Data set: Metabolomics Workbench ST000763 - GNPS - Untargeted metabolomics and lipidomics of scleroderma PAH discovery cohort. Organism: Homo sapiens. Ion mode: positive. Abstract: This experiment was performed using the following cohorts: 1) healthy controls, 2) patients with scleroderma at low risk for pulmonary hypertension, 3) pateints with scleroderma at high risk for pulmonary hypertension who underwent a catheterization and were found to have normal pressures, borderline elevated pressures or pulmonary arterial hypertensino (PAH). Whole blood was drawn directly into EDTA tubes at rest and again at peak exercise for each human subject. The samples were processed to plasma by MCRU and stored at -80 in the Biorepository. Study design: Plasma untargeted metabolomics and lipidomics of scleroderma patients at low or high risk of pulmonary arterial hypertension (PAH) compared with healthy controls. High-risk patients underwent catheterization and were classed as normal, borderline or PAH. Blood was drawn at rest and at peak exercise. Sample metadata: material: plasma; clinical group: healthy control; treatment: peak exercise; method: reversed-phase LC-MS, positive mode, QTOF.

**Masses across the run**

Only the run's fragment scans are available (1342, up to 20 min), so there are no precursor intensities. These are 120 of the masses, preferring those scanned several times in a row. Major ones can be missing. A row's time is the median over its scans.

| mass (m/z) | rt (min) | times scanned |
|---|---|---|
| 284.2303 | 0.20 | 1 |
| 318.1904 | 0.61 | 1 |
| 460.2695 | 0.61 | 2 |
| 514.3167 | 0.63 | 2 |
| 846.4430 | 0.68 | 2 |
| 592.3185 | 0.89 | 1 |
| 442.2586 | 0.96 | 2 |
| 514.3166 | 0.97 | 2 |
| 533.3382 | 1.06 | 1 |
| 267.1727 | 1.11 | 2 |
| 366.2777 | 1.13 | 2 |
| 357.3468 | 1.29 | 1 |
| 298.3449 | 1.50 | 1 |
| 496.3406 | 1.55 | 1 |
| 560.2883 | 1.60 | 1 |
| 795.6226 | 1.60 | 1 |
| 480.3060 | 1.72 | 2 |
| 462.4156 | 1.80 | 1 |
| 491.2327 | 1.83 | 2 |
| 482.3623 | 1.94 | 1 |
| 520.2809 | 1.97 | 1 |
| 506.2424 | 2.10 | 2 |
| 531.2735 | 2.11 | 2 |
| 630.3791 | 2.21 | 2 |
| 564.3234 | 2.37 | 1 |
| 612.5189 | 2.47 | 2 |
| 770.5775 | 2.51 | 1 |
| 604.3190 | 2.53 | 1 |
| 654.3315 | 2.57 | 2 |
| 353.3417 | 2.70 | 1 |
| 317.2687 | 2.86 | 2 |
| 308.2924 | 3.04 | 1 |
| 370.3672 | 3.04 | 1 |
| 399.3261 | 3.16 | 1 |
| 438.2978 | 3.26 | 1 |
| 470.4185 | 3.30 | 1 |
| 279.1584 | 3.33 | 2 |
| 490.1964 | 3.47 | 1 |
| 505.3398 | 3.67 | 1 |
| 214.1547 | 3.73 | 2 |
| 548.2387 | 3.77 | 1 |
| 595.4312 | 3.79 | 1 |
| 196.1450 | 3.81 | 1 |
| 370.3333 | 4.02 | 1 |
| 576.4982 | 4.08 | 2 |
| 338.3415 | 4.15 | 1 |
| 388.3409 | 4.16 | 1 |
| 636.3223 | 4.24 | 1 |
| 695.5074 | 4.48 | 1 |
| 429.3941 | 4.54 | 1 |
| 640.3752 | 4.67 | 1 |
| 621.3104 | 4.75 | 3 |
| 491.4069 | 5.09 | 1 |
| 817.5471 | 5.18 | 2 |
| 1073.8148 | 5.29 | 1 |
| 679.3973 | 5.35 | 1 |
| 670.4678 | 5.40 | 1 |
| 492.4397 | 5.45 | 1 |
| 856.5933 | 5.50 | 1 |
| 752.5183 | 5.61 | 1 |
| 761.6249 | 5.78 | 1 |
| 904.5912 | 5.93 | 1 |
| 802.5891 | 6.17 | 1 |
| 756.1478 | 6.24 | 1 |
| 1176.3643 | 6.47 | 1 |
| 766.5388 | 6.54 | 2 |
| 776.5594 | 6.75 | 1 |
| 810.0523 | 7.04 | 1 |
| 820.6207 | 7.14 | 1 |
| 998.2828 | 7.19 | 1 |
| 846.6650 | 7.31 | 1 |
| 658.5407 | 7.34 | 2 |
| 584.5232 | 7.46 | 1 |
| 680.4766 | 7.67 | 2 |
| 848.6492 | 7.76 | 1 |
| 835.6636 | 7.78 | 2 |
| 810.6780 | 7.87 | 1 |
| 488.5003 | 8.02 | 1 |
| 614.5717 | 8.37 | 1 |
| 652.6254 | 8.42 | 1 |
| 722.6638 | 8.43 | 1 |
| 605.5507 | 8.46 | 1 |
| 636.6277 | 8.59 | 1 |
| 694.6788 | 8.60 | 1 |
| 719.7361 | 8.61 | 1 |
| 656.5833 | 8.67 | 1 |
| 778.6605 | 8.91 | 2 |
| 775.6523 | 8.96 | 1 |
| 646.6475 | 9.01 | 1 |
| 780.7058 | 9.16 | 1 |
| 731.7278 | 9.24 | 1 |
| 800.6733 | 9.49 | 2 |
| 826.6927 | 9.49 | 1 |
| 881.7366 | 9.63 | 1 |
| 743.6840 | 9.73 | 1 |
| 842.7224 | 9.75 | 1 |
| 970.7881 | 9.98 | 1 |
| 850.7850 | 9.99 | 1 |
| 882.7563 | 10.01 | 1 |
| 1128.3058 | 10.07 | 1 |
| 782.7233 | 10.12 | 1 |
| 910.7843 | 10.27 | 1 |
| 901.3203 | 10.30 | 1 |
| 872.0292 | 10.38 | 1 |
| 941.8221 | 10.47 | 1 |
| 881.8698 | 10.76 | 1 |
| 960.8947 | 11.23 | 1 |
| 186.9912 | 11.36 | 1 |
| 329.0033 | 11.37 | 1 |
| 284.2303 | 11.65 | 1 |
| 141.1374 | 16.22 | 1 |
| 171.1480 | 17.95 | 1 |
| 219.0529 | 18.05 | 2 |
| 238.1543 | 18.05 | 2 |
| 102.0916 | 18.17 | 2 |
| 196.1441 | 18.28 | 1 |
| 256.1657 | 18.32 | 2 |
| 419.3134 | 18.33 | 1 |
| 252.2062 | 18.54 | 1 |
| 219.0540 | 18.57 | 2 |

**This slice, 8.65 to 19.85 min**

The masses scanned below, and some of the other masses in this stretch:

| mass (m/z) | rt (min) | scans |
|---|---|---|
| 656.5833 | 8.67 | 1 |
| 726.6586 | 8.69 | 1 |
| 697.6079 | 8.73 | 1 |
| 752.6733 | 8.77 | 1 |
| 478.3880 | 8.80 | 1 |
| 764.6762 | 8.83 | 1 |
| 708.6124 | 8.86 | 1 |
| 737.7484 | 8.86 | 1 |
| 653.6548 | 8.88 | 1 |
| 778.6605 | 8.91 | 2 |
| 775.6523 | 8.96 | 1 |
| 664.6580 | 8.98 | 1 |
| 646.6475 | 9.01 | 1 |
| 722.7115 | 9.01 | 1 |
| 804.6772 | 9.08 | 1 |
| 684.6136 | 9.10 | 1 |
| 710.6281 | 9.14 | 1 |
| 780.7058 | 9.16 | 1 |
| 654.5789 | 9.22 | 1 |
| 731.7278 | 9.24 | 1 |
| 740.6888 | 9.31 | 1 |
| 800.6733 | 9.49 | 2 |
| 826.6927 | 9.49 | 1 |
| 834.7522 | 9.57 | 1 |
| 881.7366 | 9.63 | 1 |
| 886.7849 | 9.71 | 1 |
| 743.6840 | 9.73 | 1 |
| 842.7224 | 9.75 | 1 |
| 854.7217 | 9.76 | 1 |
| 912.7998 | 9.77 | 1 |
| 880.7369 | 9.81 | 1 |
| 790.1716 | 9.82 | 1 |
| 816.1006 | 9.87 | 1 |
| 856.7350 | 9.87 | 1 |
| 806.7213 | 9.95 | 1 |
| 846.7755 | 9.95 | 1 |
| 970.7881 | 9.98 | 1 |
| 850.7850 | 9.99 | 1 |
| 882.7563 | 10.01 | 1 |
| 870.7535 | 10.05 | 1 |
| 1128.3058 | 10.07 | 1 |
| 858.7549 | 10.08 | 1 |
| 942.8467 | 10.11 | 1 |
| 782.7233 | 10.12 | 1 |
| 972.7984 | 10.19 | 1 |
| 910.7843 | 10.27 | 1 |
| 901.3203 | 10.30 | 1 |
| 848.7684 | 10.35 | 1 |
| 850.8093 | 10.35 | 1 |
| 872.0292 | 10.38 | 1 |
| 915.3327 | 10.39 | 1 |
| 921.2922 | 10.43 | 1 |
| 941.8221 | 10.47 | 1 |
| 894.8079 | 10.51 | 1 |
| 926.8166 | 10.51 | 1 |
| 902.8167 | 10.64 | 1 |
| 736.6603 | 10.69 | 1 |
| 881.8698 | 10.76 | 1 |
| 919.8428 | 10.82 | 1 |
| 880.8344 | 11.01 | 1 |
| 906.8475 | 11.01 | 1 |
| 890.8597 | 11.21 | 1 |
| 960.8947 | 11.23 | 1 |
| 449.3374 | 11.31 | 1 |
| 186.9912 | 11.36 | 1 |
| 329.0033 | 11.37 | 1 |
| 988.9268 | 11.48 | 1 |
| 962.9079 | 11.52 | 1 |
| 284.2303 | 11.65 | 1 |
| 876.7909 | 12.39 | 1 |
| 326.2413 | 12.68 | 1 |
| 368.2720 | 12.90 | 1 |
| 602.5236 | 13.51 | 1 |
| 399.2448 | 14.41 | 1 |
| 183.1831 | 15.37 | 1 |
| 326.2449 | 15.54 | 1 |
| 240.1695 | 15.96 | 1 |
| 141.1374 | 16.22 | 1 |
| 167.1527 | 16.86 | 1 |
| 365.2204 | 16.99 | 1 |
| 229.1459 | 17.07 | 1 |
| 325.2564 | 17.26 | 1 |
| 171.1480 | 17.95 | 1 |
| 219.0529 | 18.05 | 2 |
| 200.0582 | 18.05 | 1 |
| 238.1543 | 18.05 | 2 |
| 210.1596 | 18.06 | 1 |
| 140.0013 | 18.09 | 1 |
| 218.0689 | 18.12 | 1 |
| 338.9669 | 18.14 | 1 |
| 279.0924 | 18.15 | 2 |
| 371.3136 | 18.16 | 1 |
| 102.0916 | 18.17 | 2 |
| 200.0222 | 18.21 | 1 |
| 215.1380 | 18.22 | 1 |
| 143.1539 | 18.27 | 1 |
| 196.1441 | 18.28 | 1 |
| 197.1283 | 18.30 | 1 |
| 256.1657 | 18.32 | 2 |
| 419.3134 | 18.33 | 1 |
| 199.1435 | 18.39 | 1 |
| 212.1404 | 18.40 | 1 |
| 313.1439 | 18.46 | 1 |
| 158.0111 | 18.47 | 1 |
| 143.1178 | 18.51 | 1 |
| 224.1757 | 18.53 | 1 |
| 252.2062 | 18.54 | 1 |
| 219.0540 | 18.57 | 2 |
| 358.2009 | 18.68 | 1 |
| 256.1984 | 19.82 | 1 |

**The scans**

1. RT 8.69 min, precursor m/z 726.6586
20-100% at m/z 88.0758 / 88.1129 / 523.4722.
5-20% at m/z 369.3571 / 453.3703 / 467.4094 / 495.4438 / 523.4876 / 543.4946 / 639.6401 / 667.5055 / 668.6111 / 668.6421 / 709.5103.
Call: Best ion formula, uncertain: C44H88NO6+. Estimated probability 0.80.
Peak formulas, by exact mass: 523.4722 C33H63O4+; 495.4438 C31H59O4+; 467.4094 C29H55O4+

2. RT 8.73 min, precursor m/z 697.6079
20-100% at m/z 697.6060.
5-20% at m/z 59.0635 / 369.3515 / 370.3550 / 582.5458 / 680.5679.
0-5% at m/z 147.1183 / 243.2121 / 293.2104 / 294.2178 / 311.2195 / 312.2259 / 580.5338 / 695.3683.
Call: Likely inorganic or metal-containing ion. A better scan would help confirm this. Estimated probability 0.78.

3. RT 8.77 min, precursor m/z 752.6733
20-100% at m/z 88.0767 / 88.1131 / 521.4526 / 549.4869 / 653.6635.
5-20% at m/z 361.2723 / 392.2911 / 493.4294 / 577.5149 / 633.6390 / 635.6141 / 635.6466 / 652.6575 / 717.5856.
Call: Best ion formula, uncertain: C46H90NO6+. Estimated probability 0.60.
Peak formulas, by exact mass: 652.6575 C42H86NO3+; 635.6141 C45H79O+; 549.4869 C35H65O4+; 361.2723 C23H37O3+

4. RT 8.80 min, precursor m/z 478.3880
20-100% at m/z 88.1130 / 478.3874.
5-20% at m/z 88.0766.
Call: Best ion formula, uncertain: C29H52NO4+. Estimated probability 0.74.
Peak formulas, by exact mass: 478.3874 C29H52NO4+ precursor; 88.1130 C5H14N+; 88.0766 C4H10NO+

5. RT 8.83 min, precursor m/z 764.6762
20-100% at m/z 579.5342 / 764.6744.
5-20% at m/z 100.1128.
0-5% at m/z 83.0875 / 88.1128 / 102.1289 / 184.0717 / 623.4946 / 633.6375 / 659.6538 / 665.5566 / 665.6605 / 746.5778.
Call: By mass alone: 100.1128 C6H14N+, 88.1128 C5H14N+. No confident formula. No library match.

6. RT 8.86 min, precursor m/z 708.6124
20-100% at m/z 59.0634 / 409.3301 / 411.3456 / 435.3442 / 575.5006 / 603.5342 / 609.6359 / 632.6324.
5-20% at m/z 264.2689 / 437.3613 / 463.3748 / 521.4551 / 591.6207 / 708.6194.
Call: The ion is C43H82NO6+. Estimated probability 0.97.
Peak formulas, by exact mass: 708.6194 C43H82NO6+ precursor; 603.5342 C39H71O4+; 575.5006 C37H67O4+; 521.4551 C33H61O4+; 437.3613 C27H49O4+; 435.3442 C27H47O4+; 411.3456 C25H47O4+; 409.3301 C25H45O4+; 264.2689 C18H34N+

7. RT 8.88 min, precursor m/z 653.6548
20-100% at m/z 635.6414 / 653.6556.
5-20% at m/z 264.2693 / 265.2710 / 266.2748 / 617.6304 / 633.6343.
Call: Ion C41H85N2O3+; neutral C41H84N2O3, RDBE 1; structure open.
Peak formulas, by exact mass: 653.6556 C41H85N2O3+ precursor; 635.6414 C41H83N2O2+ (H2O lost); 617.6304 C41H81N2O+ (2 H2O lost); 264.2693 C18H34N+

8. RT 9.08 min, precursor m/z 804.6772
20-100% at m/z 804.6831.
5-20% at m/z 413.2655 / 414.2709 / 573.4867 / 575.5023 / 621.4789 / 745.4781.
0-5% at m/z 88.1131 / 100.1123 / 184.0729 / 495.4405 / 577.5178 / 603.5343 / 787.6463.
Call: Best ion formula, uncertain: C46H95NO7P+. A better scan would help confirm this. Estimated probability 0.83.
Peak formulas, by exact mass: 804.6831 C46H95NO7P+ precursor; 495.4405 C31H59O4+; 413.2655 C19H42O7P+; 184.0729 C5H15NO4P+; 100.1123 C6H14N+; 88.1131 C5H14N+

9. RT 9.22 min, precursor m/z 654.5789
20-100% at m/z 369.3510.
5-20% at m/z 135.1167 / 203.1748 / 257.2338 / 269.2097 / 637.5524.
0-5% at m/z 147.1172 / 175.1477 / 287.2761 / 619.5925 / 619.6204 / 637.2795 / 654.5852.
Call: Ion C43H76NO3+, likely [M+NH4]+ of C43H72O3; structure open. Estimated probability 0.96. Class: Steroids and steroid derivatives.
Peak formulas, by exact mass: 654.5852 C43H76NO3+ precursor; 637.5524 C43H73O3+ (NH3 lost); 369.3510 C27H45+; 269.2097 C16H29O3+; 147.1172 C11H15+; 135.1167 C10H15+

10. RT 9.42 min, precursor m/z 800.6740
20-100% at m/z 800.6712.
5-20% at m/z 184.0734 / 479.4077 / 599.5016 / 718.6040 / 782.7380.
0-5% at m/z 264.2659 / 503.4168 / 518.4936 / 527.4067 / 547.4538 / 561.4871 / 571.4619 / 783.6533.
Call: Level 3: TG 47:5 | C50H86O6 | [M+NH4]+.
Peak formulas, by exact mass: 800.6712 C50H90NO6+ precursor; 783.6533 C50H87O6+ (NH3 lost); 599.5016 C39H67O4+; 571.4619 C36H61NO4+•; 561.4871 C36H65O4+; 527.4067 C34H55O4+; 518.4936 C34H64NO2+; 479.4077 C30H55O4+

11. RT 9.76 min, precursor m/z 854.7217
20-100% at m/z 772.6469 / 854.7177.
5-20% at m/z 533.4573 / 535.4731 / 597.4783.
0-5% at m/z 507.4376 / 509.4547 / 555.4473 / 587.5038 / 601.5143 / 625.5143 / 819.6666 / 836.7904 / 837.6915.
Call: The ion is C54H96NO6+. Estimated probability 0.95. Class: Glycerolipids.
Peak formulas, by exact mass: 854.7177 C54H96NO6+ precursor; 837.6915 C54H93O6+ (NH3 lost); 772.6469 C48H86NO6+ (C6H10 lost); 597.4783 C38H63NO4+•; 587.5038 C38H67O4+; 535.4731 C34H63O4+; 533.4573 C34H61O4+; 509.4547 C32H61O4+; 507.4376 C32H59O4+

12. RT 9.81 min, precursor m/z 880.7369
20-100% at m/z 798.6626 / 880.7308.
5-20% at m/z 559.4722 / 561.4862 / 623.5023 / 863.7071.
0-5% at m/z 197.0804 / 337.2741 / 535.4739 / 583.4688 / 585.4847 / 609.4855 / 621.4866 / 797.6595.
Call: The ion is best explained as C56H98NO6+.
Peak formulas, by exact mass: 880.7308 C56H98NO6+ precursor; 863.7071 C56H95O6+ (NH3 lost); 798.6626 C50H88NO6+ (C6H10 lost); 623.5023 C41H67O4+; 621.4866 C41H65O4+; 609.4855 C40H65O4+; 585.4847 C38H65O4+; 583.4688 C38H63O4+; 561.4862 C36H65O4+; 559.4722 C36H63O4+; 535.4739 C34H63O4+; 337.2741 C21H37O3+

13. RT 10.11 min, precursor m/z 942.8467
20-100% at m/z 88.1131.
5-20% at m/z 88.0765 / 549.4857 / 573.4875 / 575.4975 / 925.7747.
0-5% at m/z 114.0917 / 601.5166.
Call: By mass alone: 88.1131 C5H14N+, 88.0765 C4H10NO+. No confident formula. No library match.

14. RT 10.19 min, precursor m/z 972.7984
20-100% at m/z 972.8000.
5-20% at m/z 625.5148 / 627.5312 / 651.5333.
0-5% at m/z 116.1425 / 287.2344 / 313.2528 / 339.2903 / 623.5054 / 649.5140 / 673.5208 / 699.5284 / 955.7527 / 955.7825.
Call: Level 3: TG 60:10 | C63H102O6 | [M+NH4]+.
Peak formulas, by exact mass: 972.8000 C63H106NO6+ precursor; 673.5208 C45H69O4+; 651.5333 C43H71O4+; 627.5312 C41H71O4+; 623.5054 C41H67O4+; 339.2903 C21H39O3+; 313.2528 C22H33O+; 116.1425 C7H18N+

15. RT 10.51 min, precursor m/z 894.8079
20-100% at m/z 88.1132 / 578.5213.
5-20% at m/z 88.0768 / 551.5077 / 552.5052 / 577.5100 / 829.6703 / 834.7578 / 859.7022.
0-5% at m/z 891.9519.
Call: By mass alone: 88.1132 C5H14N+, 88.0768 C4H10NO+. No confident formula. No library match.

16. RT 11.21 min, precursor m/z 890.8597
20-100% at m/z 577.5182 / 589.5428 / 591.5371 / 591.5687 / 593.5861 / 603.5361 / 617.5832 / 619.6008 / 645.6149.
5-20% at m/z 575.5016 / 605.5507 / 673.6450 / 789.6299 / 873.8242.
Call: The ion is C57H112NO5+. Estimated probability 0.99.
Peak formulas, by exact mass: 873.8242 C57H109O5+ (NH3 lost); 645.6149 C43H81O3+; 619.6008 C41H79O3+; 617.5832 C41H77O3+; 605.5507 C39H73O4+; 593.5861 C39H77O3+; 591.5687 C39H75O3+; 591.5371 C38H71O4+; 589.5428 C38H71NO3+•; 577.5182 C37H69O4+

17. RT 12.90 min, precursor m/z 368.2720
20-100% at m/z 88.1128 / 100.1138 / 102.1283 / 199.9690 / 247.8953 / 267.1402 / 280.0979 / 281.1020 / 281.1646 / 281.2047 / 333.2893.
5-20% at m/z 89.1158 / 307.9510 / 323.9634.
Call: By mass alone: 102.1283 C6H16N+, 88.1128 C5H14N+. No confident formula. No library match.

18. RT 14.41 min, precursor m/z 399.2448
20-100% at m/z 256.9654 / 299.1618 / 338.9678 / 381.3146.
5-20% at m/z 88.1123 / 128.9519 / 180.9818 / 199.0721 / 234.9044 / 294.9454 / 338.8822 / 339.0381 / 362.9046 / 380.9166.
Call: By mass alone: 88.1123 C5H14N+. No confident formula. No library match.

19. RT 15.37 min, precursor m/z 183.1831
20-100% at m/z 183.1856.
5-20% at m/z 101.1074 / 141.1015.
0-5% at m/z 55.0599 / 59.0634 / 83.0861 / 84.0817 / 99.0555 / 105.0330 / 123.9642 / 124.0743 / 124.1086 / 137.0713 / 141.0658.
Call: Mass differences fit C3H9N to 124.1086. No confident formula. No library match.

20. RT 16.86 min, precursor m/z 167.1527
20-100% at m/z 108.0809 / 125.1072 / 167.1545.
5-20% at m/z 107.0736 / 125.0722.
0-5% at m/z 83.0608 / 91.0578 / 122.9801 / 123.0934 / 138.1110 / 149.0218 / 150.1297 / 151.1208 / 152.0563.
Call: By mass alone: 125.1072 C7H13N2+, 108.0809 C7H10N+. No confident formula. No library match.

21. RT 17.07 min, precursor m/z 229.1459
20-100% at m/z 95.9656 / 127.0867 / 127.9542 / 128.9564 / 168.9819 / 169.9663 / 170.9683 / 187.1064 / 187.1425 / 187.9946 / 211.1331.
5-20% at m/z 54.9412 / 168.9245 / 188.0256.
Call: No confident formula. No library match.

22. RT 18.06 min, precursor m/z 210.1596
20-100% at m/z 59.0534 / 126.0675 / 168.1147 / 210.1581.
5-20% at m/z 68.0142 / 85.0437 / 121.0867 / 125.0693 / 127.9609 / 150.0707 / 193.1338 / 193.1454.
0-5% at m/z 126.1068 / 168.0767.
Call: Mass differences fit NH3 to 193.1338. By mass alone: 68.0142 C3H2NO+. No confident formula. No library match.

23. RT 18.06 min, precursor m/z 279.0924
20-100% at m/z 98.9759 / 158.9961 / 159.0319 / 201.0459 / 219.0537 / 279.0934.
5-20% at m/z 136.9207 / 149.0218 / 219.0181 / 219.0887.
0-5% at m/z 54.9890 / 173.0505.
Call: The ion is C18H16OP+. Much of the strong signal is not assigned to this ion.

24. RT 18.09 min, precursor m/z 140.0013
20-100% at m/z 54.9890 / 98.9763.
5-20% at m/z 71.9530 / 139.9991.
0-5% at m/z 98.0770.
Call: Likely inorganic or metal-containing ion. Estimated probability 0.80.

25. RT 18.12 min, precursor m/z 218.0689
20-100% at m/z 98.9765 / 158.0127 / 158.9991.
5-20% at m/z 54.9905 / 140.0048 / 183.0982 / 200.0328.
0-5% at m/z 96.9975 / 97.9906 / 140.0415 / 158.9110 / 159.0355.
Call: Probably not a sample metabolite as such: calcium adduct ion, CaC7H16NO4+. Estimated probability 0.62.

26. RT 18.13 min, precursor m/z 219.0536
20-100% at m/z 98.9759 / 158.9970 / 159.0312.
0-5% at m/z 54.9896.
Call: Likely metal adduct ion. Estimated probability 0.60.

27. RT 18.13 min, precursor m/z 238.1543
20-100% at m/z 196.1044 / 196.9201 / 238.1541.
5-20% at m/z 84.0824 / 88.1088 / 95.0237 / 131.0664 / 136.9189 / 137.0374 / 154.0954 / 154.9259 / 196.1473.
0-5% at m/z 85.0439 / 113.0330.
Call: Best ion formula, uncertain: C12H20N3O2+. Another ion of the same compound would help confirm this.

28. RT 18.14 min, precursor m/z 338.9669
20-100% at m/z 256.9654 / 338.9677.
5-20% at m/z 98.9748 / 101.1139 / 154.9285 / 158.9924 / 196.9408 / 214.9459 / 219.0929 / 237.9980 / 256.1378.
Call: Likely inorganic or metal-containing ion. Estimated probability 0.80.

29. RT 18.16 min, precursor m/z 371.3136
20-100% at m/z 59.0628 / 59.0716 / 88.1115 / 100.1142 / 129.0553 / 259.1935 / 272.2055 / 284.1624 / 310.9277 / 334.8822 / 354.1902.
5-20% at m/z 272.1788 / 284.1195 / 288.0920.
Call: By mass alone: 129.0553 C6H9O3+, 88.1115 C5H14N+. No confident formula. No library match.

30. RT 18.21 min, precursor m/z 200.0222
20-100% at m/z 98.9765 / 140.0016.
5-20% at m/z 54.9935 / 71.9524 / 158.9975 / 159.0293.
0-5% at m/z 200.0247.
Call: Probably not a sample metabolite as such: calcium adduct ion, CaC6H10NO4+. Estimated probability 0.80.

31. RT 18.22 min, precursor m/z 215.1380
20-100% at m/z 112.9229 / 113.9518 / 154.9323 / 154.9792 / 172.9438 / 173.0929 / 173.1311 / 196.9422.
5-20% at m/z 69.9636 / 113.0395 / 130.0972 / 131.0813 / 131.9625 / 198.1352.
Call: Best ion formula, uncertain: C10H19N2O3+. Much of the strong signal is not assigned to this ion.

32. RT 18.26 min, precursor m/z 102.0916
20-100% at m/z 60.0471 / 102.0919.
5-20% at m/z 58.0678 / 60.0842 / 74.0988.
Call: Best ion formula, uncertain: C5H12NO+.

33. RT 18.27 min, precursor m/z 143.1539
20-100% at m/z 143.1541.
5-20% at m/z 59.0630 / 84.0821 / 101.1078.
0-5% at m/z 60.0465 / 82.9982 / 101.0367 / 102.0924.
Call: Ion C8H19N2+, likely [M+H]+ of C8H18N2; structure open.

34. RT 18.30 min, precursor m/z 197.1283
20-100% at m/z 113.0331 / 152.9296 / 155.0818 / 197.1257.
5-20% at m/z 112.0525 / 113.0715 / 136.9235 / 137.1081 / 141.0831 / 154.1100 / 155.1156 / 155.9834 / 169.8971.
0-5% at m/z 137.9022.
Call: Mass differences fit C3H6 to 155.0818. By mass alone: 137.1081 C8H13N2+, 113.0715 C5H9N2O+. No confident formula. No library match.

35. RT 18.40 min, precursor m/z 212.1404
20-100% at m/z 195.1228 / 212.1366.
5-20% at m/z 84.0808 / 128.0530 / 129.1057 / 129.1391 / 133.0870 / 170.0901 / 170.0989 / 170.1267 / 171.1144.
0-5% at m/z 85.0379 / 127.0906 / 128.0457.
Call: By mass alone: 129.1391 C7H17N2+, 84.0808 C5H10N+. No confident formula. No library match.

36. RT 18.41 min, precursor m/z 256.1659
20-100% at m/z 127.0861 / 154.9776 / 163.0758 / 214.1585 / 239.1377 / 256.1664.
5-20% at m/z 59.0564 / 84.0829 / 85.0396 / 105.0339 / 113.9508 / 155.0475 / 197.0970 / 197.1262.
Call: Formula candidates: C12H22N3O3+ 0.96. If right, neutral C12H21N3O3, [M+H]+. Assuming C12H22N3O3+: assigned ions: 239.1377 C12H19N2O3+, 163.0758 C10H11O2+, 127.0861 C6H11N2O+, 105.0339 C7H5O+, 85.0396 C3H5N2O+. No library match.

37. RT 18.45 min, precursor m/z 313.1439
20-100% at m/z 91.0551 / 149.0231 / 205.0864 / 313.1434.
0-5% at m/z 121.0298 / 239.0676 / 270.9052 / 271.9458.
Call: [M+H]+ of C19H20O4; probably Benzyl butyl phthalate, CCCCOC(=O)c1ccccc1C(=O)OCc1ccccc1 or a near isomer. Estimated probability 0.81.
Peak formulas, by exact mass: 313.1434 C19H21O4+ precursor; 205.0864 C12H13O3+; 149.0231 C8H5O3+; 91.0551 C7H7+
Structure candidates for C19H20O4 [M+H]+, most likely first: Benzyl butyl phthalate, CCCCOC(=O)c1ccccc1C(=O)OCc1ccccc1 (45%); none of these (55%)

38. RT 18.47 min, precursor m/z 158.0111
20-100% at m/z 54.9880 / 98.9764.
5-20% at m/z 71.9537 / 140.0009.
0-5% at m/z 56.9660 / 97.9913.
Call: Likely inorganic or metal-containing ion. Estimated probability 0.80.

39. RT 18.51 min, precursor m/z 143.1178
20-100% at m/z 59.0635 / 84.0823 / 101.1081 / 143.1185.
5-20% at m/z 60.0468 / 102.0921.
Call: Ion C7H15N2O+, likely [M+H]+ of C7H14N2O; structure open. Estimated probability 0.83.
Peak formulas, by exact mass: 143.1185 C7H15N2O+ precursor; 102.0921 C5H12NO+ (C2H3N lost); 101.1081 C5H13N2+ (C2H2O lost)

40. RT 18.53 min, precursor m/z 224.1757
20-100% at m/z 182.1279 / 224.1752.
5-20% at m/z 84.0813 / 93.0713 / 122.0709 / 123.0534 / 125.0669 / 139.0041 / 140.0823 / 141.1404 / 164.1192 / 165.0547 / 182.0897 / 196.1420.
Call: Mass differences fit C3H6 to 182.1279. By mass alone: 122.0709 C6H8N3+, 84.0813 C5H10N+. No confident formula. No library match.

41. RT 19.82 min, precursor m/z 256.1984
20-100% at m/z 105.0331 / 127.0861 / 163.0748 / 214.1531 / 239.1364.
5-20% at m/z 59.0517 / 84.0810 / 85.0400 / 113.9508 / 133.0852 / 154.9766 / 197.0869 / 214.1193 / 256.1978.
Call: No confident formula. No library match.

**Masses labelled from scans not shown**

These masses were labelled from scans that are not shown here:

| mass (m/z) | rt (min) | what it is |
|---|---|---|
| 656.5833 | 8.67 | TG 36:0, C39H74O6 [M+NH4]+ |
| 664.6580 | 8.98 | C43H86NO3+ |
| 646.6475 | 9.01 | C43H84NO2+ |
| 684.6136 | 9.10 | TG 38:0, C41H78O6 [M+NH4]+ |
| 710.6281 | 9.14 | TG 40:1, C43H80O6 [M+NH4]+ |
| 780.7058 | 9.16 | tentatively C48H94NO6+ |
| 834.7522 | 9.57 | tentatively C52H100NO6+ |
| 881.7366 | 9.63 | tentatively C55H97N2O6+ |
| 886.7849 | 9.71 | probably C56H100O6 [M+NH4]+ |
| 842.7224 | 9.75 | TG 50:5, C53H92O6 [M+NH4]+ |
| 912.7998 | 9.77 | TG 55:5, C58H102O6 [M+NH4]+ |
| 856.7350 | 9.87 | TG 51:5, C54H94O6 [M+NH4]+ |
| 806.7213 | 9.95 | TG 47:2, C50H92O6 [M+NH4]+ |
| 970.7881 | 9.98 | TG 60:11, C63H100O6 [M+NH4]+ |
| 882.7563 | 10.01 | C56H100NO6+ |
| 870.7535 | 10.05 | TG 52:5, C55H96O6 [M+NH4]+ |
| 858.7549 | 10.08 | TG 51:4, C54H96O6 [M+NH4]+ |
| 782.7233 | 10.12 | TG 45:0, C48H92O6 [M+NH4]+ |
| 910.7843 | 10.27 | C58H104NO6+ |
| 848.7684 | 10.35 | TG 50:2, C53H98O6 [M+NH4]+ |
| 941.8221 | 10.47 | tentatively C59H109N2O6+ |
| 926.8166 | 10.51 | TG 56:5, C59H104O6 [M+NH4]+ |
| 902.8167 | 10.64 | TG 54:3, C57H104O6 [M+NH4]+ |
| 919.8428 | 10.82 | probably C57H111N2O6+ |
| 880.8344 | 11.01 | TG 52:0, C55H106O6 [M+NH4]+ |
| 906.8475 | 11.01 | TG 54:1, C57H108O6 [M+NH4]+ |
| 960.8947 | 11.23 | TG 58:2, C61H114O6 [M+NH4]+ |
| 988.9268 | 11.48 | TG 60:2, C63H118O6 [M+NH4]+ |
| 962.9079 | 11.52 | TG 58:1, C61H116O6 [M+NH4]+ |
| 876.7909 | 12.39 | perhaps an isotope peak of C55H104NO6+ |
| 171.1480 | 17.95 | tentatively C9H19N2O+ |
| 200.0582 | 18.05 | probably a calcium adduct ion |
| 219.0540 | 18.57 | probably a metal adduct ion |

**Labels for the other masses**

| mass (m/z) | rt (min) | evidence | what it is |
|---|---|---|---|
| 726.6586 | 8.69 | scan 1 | tentatively C44H88NO6+ |
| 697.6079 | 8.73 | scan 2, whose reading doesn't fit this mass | unassigned |
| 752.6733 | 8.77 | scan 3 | tentatively C46H90NO6+ |
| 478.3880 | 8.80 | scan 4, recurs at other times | tentatively C29H52NO4+ (perhaps background, or a peak's tail) |
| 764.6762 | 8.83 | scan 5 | unassigned |
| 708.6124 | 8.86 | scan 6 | C43H82NO6+ |
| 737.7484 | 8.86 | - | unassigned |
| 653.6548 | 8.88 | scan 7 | C41H85N2O3+ |
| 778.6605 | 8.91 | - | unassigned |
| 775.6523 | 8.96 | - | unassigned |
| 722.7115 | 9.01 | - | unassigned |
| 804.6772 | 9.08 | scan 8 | tentatively C46H95NO7P+ |
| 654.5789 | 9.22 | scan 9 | probably C43H72O3 [M+NH4]+ |
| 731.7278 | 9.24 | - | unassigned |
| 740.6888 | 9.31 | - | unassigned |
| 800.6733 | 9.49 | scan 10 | TG 47:5, C50H86O6 [M+NH4]+ |
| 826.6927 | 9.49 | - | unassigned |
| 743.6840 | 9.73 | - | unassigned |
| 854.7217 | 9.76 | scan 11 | C54H96NO6+ |
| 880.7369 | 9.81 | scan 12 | C56H98NO6+ |
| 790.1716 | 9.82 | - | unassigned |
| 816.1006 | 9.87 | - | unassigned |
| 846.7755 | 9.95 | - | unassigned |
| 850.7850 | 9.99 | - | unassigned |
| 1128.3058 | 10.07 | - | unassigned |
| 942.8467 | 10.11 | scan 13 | unassigned |
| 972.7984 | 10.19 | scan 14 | TG 60:10, C63H102O6 [M+NH4]+ |
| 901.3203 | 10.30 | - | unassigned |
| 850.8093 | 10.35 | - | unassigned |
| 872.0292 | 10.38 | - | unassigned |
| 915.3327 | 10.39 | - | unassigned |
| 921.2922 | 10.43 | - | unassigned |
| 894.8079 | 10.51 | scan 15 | unassigned |
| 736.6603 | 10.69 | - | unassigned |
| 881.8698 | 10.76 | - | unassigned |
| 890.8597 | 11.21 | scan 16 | C57H112NO5+ |
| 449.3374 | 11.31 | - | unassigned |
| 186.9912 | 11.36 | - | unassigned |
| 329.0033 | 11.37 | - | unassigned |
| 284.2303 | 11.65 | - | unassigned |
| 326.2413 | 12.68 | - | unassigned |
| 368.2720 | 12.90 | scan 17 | unassigned |
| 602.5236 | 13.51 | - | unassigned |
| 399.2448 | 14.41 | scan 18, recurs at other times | unassigned (perhaps background, or a peak's tail) |
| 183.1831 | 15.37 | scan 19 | unassigned |
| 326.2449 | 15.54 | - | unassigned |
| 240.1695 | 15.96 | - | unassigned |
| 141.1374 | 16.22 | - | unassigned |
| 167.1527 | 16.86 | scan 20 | unassigned |
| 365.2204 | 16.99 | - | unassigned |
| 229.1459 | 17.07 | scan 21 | unassigned |
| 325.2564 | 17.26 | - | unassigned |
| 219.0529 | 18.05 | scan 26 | probably a metal adduct ion |
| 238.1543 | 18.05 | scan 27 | tentatively C12H20N3O2+ |
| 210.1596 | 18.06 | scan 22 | unassigned |
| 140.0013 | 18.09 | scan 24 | probably an inorganic or metal-containing ion |
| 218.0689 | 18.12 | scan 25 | probably a calcium adduct ion |
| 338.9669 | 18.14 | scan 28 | probably an inorganic or metal-containing ion |
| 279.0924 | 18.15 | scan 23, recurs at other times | probably C18H16OP+ (the spectrum may be mixed) (perhaps background, or a peak's tail) |
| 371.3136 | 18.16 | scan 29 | unassigned |
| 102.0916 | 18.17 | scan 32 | tentatively C5H12NO+ |
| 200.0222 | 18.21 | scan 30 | probably a calcium adduct ion |
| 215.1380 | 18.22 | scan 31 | tentatively C10H19N2O3+ (the spectrum may be mixed) |
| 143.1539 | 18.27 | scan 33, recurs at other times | probably C8H18N2 [M+H]+ (perhaps background, or a peak's tail) |
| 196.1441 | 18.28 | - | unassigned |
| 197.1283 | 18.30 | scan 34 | unassigned |
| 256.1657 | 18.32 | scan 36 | unassigned |
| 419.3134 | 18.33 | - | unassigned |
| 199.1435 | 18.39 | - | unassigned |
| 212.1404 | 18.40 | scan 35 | unassigned |
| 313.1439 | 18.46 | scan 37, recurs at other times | likely Benzyl butyl phthalate or an isomer, C19H20O4 [M+H]+, usually a lab contaminant (perhaps background, or a peak's tail) |
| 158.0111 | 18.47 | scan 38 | probably an inorganic or metal-containing ion |
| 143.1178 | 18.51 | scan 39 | probably C7H14N2O [M+H]+ |
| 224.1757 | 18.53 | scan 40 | unassigned |
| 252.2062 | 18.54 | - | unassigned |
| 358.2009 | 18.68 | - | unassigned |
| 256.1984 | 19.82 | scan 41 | unassigned |